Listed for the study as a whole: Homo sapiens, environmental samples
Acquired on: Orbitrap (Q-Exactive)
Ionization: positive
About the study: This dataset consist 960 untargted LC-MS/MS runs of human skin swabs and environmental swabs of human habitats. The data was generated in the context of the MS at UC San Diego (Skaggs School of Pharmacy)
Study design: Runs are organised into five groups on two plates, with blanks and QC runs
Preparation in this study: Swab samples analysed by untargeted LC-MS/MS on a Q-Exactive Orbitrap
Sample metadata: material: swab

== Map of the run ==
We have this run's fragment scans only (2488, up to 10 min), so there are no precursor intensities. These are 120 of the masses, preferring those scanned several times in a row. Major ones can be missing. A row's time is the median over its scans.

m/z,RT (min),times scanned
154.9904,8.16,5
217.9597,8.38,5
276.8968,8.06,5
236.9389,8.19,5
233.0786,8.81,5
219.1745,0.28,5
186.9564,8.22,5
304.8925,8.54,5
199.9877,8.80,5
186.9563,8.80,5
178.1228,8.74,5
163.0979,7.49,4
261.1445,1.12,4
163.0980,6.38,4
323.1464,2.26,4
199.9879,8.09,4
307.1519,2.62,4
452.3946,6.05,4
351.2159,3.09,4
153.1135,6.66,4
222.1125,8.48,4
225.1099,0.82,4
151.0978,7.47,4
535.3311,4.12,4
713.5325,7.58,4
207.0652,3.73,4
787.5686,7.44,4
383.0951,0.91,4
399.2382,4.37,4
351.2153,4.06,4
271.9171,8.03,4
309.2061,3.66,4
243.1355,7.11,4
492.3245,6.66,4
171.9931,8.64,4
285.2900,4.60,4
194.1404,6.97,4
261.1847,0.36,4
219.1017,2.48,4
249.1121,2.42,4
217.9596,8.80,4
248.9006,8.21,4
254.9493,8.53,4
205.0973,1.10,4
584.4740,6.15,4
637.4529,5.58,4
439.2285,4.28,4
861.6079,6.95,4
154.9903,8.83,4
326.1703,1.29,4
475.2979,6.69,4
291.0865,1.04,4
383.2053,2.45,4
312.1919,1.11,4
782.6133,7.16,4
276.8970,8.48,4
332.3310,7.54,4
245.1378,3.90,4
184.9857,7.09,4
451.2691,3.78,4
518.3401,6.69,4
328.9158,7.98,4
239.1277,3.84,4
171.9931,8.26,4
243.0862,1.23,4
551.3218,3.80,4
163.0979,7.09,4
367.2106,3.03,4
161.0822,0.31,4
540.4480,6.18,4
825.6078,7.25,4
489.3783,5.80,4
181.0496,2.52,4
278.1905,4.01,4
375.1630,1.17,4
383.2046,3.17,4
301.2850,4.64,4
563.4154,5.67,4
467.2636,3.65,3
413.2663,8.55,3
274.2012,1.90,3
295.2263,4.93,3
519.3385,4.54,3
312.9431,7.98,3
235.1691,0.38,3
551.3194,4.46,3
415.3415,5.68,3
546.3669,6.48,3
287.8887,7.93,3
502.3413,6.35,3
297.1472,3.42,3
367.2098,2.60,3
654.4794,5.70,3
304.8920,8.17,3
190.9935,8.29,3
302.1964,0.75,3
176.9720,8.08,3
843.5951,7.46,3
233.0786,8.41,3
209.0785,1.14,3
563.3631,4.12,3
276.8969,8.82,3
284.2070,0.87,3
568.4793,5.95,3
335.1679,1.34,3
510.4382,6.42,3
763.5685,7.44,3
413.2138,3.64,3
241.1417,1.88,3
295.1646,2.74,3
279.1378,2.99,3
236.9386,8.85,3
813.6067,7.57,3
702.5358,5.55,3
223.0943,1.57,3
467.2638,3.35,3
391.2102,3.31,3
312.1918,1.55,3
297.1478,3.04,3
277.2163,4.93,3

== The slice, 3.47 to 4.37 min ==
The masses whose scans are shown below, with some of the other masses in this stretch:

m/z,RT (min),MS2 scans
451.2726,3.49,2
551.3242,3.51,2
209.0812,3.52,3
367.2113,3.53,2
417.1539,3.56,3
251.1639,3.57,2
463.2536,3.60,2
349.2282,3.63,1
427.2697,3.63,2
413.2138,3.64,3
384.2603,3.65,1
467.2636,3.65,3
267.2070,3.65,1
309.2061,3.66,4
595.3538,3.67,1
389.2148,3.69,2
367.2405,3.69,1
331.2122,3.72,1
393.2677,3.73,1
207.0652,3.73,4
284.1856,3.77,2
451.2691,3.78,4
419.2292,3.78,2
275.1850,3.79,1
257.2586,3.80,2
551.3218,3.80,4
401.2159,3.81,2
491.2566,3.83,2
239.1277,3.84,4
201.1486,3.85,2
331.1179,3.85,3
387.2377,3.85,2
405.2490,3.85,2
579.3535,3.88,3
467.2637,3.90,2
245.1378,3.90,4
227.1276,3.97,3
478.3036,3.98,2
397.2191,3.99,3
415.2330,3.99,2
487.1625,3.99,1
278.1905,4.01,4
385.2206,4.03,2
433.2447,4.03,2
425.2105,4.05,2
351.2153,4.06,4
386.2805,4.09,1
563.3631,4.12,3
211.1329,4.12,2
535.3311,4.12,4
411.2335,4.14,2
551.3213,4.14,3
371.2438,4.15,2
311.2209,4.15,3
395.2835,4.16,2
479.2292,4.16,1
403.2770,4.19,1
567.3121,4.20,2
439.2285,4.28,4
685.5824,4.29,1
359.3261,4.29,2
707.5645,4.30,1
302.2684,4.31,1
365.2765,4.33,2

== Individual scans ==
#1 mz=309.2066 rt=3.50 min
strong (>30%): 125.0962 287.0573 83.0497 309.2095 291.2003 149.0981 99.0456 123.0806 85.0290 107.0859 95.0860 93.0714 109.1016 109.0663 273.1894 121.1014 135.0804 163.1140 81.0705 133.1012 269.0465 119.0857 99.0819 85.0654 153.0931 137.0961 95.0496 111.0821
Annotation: By mass alone: 133.1012 C10H13+, 125.0962 C8H13O+, 123.0806 C8H11O+, 121.1014 C9H13+, 119.0857 C9H11+, 109.1016 C8H13+, 107.0859 C8H11+, 95.0860 C7H11+, 95.0496 C6H7O+, 85.0654 C5H9O+, 85.0290 C4H5O2+, 83.0497 C5H7O+, 81.0705 C6H9+.

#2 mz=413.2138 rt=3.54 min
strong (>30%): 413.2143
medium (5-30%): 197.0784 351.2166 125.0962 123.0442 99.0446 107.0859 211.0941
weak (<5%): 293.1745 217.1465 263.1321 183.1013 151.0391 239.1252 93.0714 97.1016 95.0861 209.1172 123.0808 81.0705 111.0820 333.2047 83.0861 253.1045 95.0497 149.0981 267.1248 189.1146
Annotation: Likely formula C19H34O8 ([M+Na]+, ion C19H34NaO8+). Another ion of the same compound would help confirm this. (p = 0.89).
Peak formulas, by exact mass: 413.2143 C19H34NaO8+ (precursor); 333.2047 C18H30NaO4+; 293.1745 C17H25O4+; 253.1045 C11H18NaO5+; 239.1252 C11H20NaO4+; 211.0941 C9H16NaO4+; 209.1172 C12H17O3+; 197.0784 C8H14NaO4+; 183.1013 C10H15O3+; 151.0391 C8H7O3+; 125.0962 C8H13O+; 123.0808 C8H11O+; 123.0442 C7H7O2+; 107.0859 C8H11+; 99.0446 C5H7O2+; 97.1016 C7H13+; 95.0861 C7H11+; 95.0497 C6H7O+; 83.0861 C6H11+; 81.0705 C6H9+

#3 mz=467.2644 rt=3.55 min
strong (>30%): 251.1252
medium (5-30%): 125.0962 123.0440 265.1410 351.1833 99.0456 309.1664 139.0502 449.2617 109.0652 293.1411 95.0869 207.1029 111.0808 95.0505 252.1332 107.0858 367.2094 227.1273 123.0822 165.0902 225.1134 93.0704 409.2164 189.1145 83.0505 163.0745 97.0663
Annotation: By mass alone: 139.0502 C6H7N2O2+, 125.0962 C8H13O+, 111.0808 C7H11O+, 109.0652 C7H9O+, 107.0858 C8H11+, 93.0704 C7H9+.

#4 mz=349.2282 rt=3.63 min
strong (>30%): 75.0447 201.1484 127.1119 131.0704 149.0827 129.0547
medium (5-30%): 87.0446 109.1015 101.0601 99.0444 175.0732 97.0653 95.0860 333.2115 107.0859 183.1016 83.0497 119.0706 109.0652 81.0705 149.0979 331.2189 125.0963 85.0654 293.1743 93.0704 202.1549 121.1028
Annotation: Neutral losses: H2O to 331.2189. By mass alone: 131.0704 C6H11O3+, 129.0547 C6H9O3+, 127.1119 C8H15O+, 125.0963 C8H13O+, 119.0706 C5H11O3+, 109.1015 C8H13+, 109.0652 C7H9O+, 107.0859 C8H11+, 101.0601 C5H9O2+, 99.0444 C5H7O2+, 97.0653 C6H9O+, 95.0860 C7H11+, 93.0704 C7H9+, 87.0446 C4H7O2+, 85.0654 C5H9O+, 83.0497 C5H7O+, 81.0705 C6H9+, 75.0447 C3H7O2+. Candidate ion formulas, none certain: C15H33N4O3S+ 0.16.

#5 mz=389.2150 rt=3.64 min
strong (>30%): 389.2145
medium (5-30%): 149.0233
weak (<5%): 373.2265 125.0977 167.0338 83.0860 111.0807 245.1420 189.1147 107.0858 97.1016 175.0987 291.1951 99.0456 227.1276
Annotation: Likely formula C15H28N6O6 ([M+H]+, ion C15H29N6O6+). This scan alone may not settle the call. (p = 0.81).
Structure candidates for C15H28N6O6 [M+H]+, most likely first: COCN(COC)c1nc(N(COC)COC)nc(N2COC(C)OC2)n1 (0.09); COCN(COC)c1nc(N(COC)COC)nc(N(COC)C(C)=O)n1 (in silico) (0.03); something else (0.88)
Peak formulas, by exact mass: 389.2145 C15H29N6O6+ (precursor); 175.0987 C9H11N4+; 167.0338 C8H7O4+; 149.0233 C8H5O3+; 111.0807 C7H11O+; 107.0858 C8H11+; 97.1016 C7H13+; 83.0860 C6H11+

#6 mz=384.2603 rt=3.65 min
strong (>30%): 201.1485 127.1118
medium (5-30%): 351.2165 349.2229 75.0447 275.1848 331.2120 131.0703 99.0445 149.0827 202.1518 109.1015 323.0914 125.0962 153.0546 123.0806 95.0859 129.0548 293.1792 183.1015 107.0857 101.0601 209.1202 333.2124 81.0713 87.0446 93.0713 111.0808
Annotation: Neutral losses: H2O + NH3 to 349.2229. By mass alone: 129.0548 C6H9O3+, 127.1118 C8H15O+, 125.0962 C8H13O+, 123.0806 C8H11O+, 111.0808 C7H11O+, 109.1015 C8H13+, 107.0857 C8H11+, 101.0601 C5H9O2+, 99.0445 C5H7O2+, 95.0859 C7H11+, 87.0446 C4H7O2+, 75.0447 C3H7O2+.

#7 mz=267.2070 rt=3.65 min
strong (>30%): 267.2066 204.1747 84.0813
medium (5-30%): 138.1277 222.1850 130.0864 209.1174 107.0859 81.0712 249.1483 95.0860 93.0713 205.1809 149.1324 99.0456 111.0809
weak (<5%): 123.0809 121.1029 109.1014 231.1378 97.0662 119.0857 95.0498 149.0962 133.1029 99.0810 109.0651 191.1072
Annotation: Tentative composition C15H27N2O2+. Another ion of the same compound would help confirm this. (p = 0.90).
Peak formulas, by exact mass: 267.2066 C15H27N2O2+ (precursor); 222.1850 C14H24NO+; 204.1747 C14H22N+; 149.1324 C11H17+; 149.0962 C10H13O+; 138.1277 C9H16N+; 130.0864 C6H12NO2+; 123.0809 C8H11O+; 119.0857 C9H11+; 111.0809 C7H11O+; 109.1014 C8H13+; 109.0651 C7H9O+; 107.0859 C8H11+; 99.0810 C6H11O+; 95.0860 C7H11+; 95.0498 C6H7O+; 84.0813 C5H10N+

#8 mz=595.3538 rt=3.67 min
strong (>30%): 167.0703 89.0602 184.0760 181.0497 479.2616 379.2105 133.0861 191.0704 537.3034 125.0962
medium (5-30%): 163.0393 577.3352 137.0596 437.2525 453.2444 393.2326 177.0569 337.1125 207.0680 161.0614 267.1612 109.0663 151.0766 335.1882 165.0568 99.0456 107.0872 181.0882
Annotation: By mass alone: 133.0861 C6H13O3+, 125.0962 C8H13O+, 89.0602 C4H9O2+. Often a marker: 133.0861 (polyethylene glycol unit), 89.0602 (polyethylene glycol unit); isomers are possible.

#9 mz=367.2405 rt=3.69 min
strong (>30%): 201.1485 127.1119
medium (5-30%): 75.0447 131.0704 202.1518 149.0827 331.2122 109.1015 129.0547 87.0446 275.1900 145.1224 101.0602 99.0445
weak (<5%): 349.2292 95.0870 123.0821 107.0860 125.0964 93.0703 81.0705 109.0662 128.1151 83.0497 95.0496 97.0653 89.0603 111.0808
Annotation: By mass alone: 145.1224 C8H17O2+, 131.0704 C6H11O3+, 129.0547 C6H9O3+, 127.1119 C8H15O+, 109.1015 C8H13+, 101.0602 C5H9O2+, 99.0445 C5H7O2+, 87.0446 C4H7O2+, 75.0447 C3H7O2+. Candidate ion formulas, none certain: C21H36O3P+ 0.10.

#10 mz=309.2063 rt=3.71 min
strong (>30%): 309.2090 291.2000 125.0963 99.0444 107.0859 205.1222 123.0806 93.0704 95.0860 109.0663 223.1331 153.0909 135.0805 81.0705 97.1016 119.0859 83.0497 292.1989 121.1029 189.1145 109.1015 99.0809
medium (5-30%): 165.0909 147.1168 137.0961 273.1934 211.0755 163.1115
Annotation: By mass alone: 147.1168 C11H15+, 137.0961 C9H13O+, 135.0805 C9H11O+, 125.0963 C8H13O+, 123.0806 C8H11O+, 119.0859 C9H11+, 109.1015 C8H13+, 107.0859 C8H11+, 99.0809 C6H11O+, 99.0444 C5H7O2+, 97.1016 C7H13+, 95.0860 C7H11+, 93.0704 C7H9+, 83.0497 C5H7O+, 81.0705 C6H9+.

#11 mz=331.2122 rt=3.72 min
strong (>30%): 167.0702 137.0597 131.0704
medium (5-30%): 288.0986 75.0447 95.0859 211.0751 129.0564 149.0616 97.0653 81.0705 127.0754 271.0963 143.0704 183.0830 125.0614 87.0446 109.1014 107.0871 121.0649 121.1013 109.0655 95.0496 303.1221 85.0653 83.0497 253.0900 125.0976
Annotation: Tentative composition C17H31O6+. Another ion of the same compound would help confirm this. (p = 0.63).
Peak formulas, by exact mass: 167.0702 C9H11O3+; 143.0704 C7H11O3+; 137.0597 C8H9O2+; 131.0704 C6H11O3+; 127.0754 C7H11O2+; 121.1013 C9H13+; 121.0649 C8H9O+; 109.1014 C8H13+; 109.0655 C7H9O+; 97.0653 C6H9O+; 95.0859 C7H11+; 95.0496 C6H7O+; 87.0446 C4H7O2+; 85.0653 C5H9O+; 83.0497 C5H7O+; 81.0705 C6H9+; 75.0447 C3H7O2+

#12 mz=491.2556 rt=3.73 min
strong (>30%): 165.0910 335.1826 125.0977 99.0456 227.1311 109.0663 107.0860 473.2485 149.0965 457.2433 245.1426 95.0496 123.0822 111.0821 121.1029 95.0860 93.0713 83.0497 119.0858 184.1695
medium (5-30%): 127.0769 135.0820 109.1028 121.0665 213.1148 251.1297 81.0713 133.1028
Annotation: By mass alone: 149.0965 C10H13O+, 119.0858 C9H11+, 107.0860 C8H11+, 95.0860 C7H11+, 95.0496 C6H7O+, 83.0497 C5H7O+.

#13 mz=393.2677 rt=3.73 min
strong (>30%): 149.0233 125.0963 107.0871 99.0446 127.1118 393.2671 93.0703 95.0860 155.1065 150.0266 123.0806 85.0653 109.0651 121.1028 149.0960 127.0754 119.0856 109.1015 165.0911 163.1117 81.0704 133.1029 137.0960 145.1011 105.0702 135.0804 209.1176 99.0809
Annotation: By mass alone: 145.1011 C11H13+, 127.1118 C8H15O+, 127.0754 C7H11O2+, 125.0963 C8H13O+, 123.0806 C8H11O+, 119.0856 C9H11+, 109.1015 C8H13+, 109.0651 C7H9O+, 105.0702 C8H9+, 99.0809 C6H11O+, 99.0446 C5H7O2+, 95.0860 C7H11+, 93.0703 C7H9+, 85.0653 C5H9O+, 81.0704 C6H9+.

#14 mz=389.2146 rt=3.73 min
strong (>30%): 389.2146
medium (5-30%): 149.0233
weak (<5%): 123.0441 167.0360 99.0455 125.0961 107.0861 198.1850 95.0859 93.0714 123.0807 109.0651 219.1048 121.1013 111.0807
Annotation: Likely formula C15H28N6O6 ([M+H]+, ion C15H29N6O6+). This scan alone may not settle the call. (p = 0.82).
Structure candidates for C15H28N6O6 [M+H]+, most likely first: COCN(COC)c1nc(N(COC)COC)nc(N2COC(C)OC2)n1 (0.09); COCN(COC)c1nc(N(COC)COC)nc(N(COC)C(C)=O)n1 (in silico) (0.03); something else (0.88)
Peak formulas, by exact mass: 389.2146 C15H29N6O6+ (precursor); 198.1850 C12H24NO+; 149.0233 C8H5O3+; 125.0961 C8H13O+; 123.0807 C8H11O+; 123.0441 C7H7O2+; 121.1013 C9H13+; 111.0807 C7H11O+; 109.0651 C7H9O+; 107.0861 C8H11+; 95.0859 C7H11+

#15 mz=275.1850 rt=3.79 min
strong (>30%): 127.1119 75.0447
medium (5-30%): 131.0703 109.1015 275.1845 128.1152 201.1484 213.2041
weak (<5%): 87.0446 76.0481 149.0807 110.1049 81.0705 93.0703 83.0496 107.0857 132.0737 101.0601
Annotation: Tentative composition C14H27O5+.
Peak formulas, by exact mass: 275.1845 C14H27O5+ (precursor); 201.1484 C11H21O3+; 131.0703 C6H11O3+; 127.1119 C8H15O+; 109.1015 C8H13+; 87.0446 C4H7O2+; 75.0447 C3H7O2+

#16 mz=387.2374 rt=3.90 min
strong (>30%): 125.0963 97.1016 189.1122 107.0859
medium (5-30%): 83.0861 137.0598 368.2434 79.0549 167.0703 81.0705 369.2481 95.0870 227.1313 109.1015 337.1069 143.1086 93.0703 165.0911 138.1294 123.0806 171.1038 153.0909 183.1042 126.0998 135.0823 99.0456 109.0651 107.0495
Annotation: By mass alone: 125.0963 C8H13O+, 123.0806 C8H11O+, 109.1015 C8H13+, 109.0651 C7H9O+, 107.0859 C8H11+, 107.0495 C7H7O+, 97.1016 C7H13+, 93.0703 C7H9+, 83.0861 C6H11+, 81.0705 C6H9+, 79.0549 C6H7+.

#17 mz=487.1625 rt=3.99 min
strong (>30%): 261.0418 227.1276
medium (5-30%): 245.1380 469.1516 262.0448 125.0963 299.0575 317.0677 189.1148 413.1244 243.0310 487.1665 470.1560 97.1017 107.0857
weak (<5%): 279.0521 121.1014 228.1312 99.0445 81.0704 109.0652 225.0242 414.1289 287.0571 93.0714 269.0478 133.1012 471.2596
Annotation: Neutral losses: H2O to 469.1516. By mass alone: 125.0963 C8H13O+, 107.0857 C8H11+, 97.1017 C7H13+. Candidate ion formulas, none certain: C23H24FN4O7+ 0.20; C26H23N4O6+ 0.09.

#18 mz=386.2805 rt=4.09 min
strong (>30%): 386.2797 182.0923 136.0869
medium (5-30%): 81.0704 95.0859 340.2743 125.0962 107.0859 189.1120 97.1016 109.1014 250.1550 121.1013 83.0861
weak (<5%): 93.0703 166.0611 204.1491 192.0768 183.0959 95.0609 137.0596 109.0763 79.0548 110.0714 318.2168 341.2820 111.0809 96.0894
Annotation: Neutral losses: CH2O2 to 340.2743. Candidate ion formulas, none certain: C23H36N3O2+ 0.77. If right, neutral C23H35N3O2, [M+H]+. If C23H36N3O2+: fragment formulas: 340.2743 C22H34N3+, 318.2168 C18H28N3O2+, 250.1550 C13H20N3O2+, 204.1491 C12H18N3+, 192.0768 C9H10N3O2+, 182.0923 C8H12N3O2+, 166.0611 C7H8N3O2+, 137.0596 C8H9O2+, 136.0869 C7H10N3+, 125.0962 C8H13O+, 121.1013 C9H13+, 111.0809 C7H11O+, 110.0714 C5H8N3+, 109.1014 C8H13+, 109.0763 C6H9N2+, 107.0859 C8H11+, 97.1016 C7H13+, 95.0859 C7H11+, 95.0609 C5H7N2+, 93.0703 C7H9+, 83.0861 C6H11+, 81.0704 C6H9+, 79.0548 C6H7+.

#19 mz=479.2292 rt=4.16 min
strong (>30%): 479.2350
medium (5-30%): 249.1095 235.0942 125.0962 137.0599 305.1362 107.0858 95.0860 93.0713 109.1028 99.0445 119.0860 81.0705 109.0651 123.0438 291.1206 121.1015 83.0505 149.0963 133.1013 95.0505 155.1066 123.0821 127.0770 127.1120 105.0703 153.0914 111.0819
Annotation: By mass alone: 149.0963 C10H13O+, 133.1013 C10H13+, 127.1120 C8H15O+, 125.0962 C8H13O+, 121.1015 C9H13+, 119.0860 C9H11+, 109.0651 C7H9O+, 107.0858 C8H11+, 105.0703 C8H9+, 99.0445 C5H7O2+, 95.0860 C7H11+, 81.0705 C6H9+.

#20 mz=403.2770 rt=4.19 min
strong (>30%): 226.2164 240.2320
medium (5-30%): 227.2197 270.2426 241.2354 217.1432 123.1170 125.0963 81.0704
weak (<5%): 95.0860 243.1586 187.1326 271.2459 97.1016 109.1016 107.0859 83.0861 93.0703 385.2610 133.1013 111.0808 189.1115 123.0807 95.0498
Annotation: By mass alone: 125.0963 C8H13O+, 123.1170 C9H15+, 81.0704 C6H9+.

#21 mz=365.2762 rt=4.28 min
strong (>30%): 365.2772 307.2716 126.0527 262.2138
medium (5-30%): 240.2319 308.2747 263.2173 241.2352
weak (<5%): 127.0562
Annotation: Lauramidopropyl betaine, CCCCCCCCCCCC(=O)NCCC[N+](C)(C)CC(=O)[O-] or a close isomer (C19H38N2O3, [M+Na]+). (p = 0.93). Likely class: Carboxylic acids and derivatives.
Peak formulas, by exact mass: 365.2772 C19H38N2NaO3+ (precursor); 307.2716 C17H36N2NaO+; 262.2138 C15H29NNaO+; 240.2319 C15H30NO+; 126.0527 C4H9NNaO2+

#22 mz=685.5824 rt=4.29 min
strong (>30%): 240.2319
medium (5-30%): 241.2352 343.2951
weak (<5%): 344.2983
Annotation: The ion is C38H77N4O6+. (p = 0.97).
Peak formulas, by exact mass: 343.2951 C19H39N2O3+; 240.2319 C15H30NO+

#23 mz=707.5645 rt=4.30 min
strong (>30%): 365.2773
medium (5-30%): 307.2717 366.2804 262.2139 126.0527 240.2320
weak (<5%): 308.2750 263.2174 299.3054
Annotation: Appears at about the same time as scan 21, and together they fit one molecule, C19H38N2O3, as [M+Na]+ there and [2M+Na]+ here. That would make the ion C38H76N4NaO6+.
Peak formulas, by exact mass: 240.2320 C15H30NO+; 126.0527 C4H9NNaO2+

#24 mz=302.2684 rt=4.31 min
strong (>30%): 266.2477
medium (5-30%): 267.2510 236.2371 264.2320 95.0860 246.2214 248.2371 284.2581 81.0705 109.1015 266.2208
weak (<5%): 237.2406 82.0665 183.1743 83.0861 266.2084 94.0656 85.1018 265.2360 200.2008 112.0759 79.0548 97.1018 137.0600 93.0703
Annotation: Likely formula C17H35NO3 ([M+H]+, ion C17H36NO3+). (p = 0.98).
Peak formulas, by exact mass: 284.2581 C17H34NO2+; 266.2477 C17H32NO+; 248.2371 C17H30N+; 236.2371 C16H30N+; 109.1015 C8H13+; 95.0860 C7H11+; 81.0705 C6H9+

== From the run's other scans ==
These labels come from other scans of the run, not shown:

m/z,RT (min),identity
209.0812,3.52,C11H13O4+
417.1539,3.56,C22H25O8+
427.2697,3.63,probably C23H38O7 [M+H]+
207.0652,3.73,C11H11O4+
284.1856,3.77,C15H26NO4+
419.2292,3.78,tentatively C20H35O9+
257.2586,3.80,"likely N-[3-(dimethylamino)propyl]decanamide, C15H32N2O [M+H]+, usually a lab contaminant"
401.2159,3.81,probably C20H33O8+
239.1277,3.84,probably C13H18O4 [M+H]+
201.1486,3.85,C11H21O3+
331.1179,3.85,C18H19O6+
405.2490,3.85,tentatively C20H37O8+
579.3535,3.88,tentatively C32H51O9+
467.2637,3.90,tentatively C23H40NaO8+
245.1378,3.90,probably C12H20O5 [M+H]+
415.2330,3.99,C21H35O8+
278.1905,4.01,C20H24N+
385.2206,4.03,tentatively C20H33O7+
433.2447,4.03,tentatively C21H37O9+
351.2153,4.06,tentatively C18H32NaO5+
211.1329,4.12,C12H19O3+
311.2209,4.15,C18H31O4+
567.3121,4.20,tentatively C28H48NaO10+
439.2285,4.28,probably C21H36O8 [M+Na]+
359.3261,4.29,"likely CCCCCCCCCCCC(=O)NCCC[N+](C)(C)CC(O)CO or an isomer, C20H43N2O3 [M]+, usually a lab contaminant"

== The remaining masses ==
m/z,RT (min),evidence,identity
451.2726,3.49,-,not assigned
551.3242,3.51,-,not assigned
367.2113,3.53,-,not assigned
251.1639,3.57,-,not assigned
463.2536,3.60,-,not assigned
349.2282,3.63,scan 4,not assigned
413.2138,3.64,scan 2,probably C19H34O8 [M+Na]+
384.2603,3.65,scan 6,not assigned
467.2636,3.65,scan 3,not assigned
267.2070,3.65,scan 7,tentatively C15H27N2O2+
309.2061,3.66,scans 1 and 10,not assigned
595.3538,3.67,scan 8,not assigned
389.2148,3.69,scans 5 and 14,probably C15H28N6O6 [M+H]+
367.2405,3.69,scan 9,not assigned
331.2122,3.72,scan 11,tentatively C17H31O6+
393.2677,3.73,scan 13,not assigned
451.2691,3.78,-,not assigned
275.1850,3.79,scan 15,tentatively C14H27O5+
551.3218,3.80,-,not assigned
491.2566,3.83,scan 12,not assigned
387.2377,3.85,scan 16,not assigned
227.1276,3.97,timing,probably [M+H-H2O]+ of the molecule that gives 245.1378 (C12H20O5)
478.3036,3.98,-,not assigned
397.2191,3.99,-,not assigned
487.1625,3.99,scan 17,not assigned
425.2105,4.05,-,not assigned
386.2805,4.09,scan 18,not assigned
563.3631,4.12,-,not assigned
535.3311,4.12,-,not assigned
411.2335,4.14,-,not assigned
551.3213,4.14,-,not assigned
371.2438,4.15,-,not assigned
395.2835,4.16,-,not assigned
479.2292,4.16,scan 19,not assigned
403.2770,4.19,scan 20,not assigned
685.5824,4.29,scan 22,C38H77N4O6+
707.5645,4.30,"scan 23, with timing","probably [2M+Na]+ of the molecule that gives 365.2765 (Lauramidopropyl betaine or an isomer), usually a lab contaminant"
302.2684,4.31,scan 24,probably C17H35NO3 [M+H]+
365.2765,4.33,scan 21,"Lauramidopropyl betaine or an isomer, C19H38N2O3 [M+Na]+, usually a lab contaminant"

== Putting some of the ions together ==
- At 3.90 min, 2 masses probably come from one molecule, C12H20O5: 245.1378 [M+H]+ and 227.1276 [M+H-H2O]+.
- At 4.33 min, 2 masses probably come from one molecule, Lauramidopropyl betaine or an isomer (C19H38N2O3), usually a lab contaminant: 365.2765 [M+Na]+ and 707.5645 [2M+Na]+.